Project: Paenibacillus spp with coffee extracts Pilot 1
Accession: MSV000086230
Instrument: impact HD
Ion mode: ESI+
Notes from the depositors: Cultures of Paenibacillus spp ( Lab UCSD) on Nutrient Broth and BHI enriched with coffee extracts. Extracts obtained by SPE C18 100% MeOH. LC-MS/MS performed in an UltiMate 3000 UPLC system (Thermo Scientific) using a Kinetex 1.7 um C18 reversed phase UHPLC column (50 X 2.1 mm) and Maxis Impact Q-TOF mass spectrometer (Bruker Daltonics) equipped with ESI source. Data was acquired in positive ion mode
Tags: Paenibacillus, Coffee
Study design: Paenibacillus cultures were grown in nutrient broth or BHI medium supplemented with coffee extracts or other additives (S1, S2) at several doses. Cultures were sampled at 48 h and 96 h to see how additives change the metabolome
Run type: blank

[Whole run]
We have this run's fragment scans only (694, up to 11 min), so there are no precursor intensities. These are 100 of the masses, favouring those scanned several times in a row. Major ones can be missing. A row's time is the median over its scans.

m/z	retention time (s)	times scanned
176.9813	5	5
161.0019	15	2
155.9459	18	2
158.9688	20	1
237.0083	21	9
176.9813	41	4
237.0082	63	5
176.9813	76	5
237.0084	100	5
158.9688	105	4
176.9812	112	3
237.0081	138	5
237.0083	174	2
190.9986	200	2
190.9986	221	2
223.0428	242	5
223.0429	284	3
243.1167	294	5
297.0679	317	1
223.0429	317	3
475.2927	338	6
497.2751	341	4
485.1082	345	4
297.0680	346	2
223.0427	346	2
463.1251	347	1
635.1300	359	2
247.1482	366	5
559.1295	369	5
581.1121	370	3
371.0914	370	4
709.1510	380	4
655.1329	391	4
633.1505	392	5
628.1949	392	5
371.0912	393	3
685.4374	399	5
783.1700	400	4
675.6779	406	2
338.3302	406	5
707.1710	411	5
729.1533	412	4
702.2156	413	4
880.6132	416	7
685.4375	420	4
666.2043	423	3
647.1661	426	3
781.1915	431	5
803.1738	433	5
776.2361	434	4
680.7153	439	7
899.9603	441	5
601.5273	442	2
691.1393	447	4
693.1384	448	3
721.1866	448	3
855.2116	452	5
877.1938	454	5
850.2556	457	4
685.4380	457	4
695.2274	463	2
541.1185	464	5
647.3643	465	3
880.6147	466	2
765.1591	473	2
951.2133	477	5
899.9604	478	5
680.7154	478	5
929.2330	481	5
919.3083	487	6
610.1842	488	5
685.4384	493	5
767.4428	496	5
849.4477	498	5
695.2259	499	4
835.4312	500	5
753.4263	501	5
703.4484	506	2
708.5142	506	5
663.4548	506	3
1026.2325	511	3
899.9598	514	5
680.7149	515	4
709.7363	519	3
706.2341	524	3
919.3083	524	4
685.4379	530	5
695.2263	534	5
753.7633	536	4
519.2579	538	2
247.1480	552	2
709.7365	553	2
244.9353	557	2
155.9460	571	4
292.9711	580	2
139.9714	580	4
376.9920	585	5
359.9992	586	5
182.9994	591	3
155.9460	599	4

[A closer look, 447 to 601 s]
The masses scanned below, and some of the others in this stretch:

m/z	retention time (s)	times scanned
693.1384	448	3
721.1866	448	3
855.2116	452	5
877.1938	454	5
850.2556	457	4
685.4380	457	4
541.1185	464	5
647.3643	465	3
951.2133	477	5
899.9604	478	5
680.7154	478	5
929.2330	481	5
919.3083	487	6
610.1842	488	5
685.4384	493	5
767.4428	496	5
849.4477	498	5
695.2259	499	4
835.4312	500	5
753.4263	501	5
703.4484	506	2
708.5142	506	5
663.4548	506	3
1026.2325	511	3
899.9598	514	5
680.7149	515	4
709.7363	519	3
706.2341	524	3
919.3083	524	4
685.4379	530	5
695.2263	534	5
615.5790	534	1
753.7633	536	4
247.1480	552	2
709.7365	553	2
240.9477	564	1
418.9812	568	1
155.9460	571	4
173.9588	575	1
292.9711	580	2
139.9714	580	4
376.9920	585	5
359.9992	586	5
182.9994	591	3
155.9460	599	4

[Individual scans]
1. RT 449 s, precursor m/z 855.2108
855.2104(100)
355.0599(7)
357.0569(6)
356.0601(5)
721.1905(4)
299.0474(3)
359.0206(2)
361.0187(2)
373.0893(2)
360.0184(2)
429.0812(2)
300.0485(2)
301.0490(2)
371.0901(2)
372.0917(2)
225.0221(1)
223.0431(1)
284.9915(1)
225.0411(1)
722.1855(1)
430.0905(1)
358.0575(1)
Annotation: Tentative composition C42H40NaO18+. This scan alone may not settle the call. (p = 0.86).
Peak formulas, by exact mass: 223.0431 = C5H12NaO8+; 300.0485 = C12H12O9+•; 357.0569 = C16H14NaO8+; 359.0206 = C11H12NaO12+; 361.0187 = C16H9O10+; 373.0893 = C17H18NaO8+; 430.0905 = C21H18O10+•; 722.1855 = C36H34O16+•; 855.2104 = C42H40NaO18+ precursor

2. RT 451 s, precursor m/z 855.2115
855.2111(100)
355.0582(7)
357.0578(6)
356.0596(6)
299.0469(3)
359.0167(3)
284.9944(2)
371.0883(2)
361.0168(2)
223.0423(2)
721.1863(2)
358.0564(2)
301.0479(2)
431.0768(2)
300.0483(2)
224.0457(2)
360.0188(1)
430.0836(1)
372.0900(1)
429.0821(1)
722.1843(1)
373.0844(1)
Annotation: Tentative composition C42H40NaO18+. This scan alone may not settle the call. (p = 0.85).
Peak formulas, by exact mass: 223.0423 = C5H12NaO8+; 224.0457 = C14H8O3+•; 300.0483 = C12H12O9+•; 301.0479 = C17H10NaO4+; 355.0582 = C20H12NaO5+; 357.0578 = C16H14NaO8+; 361.0168 = C14H10NaO10+; 371.0883 = C21H16NaO5+; 429.0821 = C21H17O10+; 431.0768 = C24H15O8+; 721.1863 = C38H34NaO13+; 855.2111 = C42H40NaO18+ precursor

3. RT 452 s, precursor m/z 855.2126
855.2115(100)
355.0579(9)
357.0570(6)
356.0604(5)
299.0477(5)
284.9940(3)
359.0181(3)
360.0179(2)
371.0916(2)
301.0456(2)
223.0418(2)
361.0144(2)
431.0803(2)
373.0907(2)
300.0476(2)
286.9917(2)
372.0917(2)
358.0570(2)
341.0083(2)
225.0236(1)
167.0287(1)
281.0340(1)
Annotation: Tentative composition C42H40NaO18+. This scan alone may not settle the call. (p = 0.86).
Peak formulas, by exact mass: 223.0418 = C5H12NaO8+; 225.0236 = C6H9O9+; 300.0476 = C12H12O9+•; 355.0579 = C20H12NaO5+; 357.0570 = C16H14NaO8+; 371.0916 = C23H15O5+; 855.2115 = C42H40NaO18+ precursor

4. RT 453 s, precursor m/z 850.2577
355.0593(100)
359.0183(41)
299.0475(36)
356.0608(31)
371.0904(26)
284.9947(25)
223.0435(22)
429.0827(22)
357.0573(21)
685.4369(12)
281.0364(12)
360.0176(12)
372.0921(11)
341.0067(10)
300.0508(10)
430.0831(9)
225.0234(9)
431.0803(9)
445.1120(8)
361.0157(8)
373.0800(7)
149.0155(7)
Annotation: Tentative composition C42H44NO18+. This ion alone may not settle the call. (p = 0.84).
Peak formulas, by exact mass: 225.0234 = C6H9O9+; 360.0176 = C9H12O15+•; 371.0904 = C23H15O5+; 429.0827 = C21H17O10+; 431.0803 = C17H19O13+; 445.1120 = C22H21O10+

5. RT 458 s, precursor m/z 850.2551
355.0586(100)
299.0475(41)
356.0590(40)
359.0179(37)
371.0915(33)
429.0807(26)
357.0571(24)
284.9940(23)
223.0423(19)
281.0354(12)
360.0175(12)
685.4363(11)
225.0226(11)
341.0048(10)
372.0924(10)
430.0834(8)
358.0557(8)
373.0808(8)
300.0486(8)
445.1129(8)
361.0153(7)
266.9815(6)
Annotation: Tentative composition C42H44NO18+. This ion alone may not settle the call. (p = 0.77).
Peak formulas, by exact mass: 358.0557 = C17H12NO8+; 360.0175 = C9H12O15+•; 371.0915 = C23H15O5+; 429.0807 = C21H17O10+; 445.1129 = C22H21O10+

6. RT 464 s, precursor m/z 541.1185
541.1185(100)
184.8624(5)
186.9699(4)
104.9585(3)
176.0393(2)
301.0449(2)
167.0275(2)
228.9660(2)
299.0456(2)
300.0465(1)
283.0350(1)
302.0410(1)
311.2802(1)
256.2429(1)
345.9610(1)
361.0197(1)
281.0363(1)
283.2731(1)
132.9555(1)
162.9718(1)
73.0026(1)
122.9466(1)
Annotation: Likely inorganic or metal-containing ion. This scan alone may not settle the call. (p = 0.78)

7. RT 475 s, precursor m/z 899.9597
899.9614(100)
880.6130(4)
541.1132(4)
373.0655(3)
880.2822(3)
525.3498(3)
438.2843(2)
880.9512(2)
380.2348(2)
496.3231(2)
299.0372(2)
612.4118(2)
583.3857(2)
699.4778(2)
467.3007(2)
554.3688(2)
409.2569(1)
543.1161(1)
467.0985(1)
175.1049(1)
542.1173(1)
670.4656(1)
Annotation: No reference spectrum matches. Formula: undetermined.

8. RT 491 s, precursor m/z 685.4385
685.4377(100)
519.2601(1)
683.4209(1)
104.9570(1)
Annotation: The ion is C42H63NaO4P+. This ion alone may not settle the call.

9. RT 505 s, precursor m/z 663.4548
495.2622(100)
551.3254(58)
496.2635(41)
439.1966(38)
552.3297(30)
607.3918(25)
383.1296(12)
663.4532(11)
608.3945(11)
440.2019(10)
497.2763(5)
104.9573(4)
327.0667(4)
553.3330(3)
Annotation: Tentative composition C42H64O4P+. This spectrum alone may not be enough to confirm it.

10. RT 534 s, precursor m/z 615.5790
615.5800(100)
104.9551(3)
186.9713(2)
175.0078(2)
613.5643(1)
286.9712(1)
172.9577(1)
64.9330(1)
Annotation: Likely inorganic or metal-containing ion. (p = 0.80)

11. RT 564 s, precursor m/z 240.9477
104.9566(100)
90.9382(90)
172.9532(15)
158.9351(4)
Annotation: Likely inorganic or metal-containing ion. (p = 0.80)

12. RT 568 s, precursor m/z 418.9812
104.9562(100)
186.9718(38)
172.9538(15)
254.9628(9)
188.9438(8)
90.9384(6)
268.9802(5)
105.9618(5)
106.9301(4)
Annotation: Likely inorganic or metal-containing ion. (p = 0.80)

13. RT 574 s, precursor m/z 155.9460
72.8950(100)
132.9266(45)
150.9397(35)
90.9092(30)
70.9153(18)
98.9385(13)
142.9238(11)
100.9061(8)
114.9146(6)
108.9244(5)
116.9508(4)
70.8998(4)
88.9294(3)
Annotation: Likely inorganic or metal-containing ion. (p = 0.80)

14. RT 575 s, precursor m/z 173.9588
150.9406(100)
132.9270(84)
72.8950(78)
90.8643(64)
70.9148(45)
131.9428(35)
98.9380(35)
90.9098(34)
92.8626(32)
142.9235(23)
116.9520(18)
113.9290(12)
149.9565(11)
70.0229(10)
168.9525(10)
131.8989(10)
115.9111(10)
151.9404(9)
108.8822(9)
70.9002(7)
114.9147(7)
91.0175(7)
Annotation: Likely inorganic or metal-containing ion. (p = 0.80)

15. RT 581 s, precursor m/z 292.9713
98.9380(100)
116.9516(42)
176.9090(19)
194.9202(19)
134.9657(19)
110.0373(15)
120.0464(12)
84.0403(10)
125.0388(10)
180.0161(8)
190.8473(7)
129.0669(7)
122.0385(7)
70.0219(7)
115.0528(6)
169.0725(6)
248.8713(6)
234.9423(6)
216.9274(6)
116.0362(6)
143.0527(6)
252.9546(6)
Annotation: Likely inorganic or metal-containing ion. This scan alone may not settle the call. (p = 0.78)

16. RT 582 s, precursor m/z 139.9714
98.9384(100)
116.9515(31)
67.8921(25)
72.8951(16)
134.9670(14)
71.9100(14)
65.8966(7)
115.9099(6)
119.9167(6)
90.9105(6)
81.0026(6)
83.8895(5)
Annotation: Likely inorganic or metal-containing ion. (p = 0.80)

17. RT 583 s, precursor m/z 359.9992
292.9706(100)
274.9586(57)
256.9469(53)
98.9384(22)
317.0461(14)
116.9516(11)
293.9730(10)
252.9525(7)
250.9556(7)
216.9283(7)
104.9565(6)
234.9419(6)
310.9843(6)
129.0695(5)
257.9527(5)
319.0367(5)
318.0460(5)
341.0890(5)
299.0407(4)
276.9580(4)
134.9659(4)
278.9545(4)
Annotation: Likely inorganic or metal-containing ion. (p = 0.80)

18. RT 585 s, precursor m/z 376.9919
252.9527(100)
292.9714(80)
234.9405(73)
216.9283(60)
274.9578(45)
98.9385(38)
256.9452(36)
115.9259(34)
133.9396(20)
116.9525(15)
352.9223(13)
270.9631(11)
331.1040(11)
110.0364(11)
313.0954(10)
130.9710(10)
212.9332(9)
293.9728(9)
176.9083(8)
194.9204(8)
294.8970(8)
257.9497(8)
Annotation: Likely inorganic or metal-containing ion. (p = 0.80)

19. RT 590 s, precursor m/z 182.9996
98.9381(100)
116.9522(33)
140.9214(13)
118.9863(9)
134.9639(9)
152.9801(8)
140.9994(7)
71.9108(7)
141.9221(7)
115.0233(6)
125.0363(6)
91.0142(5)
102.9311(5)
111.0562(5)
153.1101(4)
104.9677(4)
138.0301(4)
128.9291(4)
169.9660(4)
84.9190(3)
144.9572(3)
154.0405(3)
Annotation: Likely inorganic or metal-containing ion. (p = 0.80)

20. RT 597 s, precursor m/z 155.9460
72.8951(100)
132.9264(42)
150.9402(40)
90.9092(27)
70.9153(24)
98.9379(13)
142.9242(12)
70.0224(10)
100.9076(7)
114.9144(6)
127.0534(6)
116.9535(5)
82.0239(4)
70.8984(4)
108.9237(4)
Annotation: Likely inorganic or metal-containing ion. (p = 0.80)

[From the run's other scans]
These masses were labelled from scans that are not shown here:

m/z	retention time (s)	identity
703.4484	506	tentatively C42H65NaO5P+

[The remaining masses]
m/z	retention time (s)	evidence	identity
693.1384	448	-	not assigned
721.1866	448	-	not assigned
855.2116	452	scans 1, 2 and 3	tentatively C42H40NaO18+
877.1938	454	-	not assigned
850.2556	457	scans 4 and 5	tentatively C42H44NO18+
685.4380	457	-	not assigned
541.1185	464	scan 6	probably an inorganic or metal-containing ion
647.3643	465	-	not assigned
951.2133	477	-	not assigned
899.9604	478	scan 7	not assigned
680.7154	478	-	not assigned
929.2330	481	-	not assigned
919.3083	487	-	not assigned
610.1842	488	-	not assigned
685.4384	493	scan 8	probably C42H63NaO4P+
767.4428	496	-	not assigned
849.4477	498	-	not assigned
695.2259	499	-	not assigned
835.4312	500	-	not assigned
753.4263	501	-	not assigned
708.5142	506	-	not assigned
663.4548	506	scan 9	tentatively C42H64O4P+
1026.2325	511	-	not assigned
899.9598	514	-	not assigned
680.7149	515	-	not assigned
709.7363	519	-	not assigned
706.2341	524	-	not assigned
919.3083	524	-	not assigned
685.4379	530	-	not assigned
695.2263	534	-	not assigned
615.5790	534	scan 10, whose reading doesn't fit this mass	not assigned
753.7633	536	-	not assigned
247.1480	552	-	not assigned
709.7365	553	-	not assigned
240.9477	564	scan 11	probably an inorganic or metal-containing ion
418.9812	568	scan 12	probably an inorganic or metal-containing ion
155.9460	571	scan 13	probably an inorganic or metal-containing ion
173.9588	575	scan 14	probably an inorganic or metal-containing ion
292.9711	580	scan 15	probably an inorganic or metal-containing ion
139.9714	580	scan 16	probably an inorganic or metal-containing ion
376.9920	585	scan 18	probably an inorganic or metal-containing ion
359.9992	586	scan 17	probably an inorganic or metal-containing ion
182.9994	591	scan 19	probably an inorganic or metal-containing ion
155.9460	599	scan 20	probably an inorganic or metal-containing ion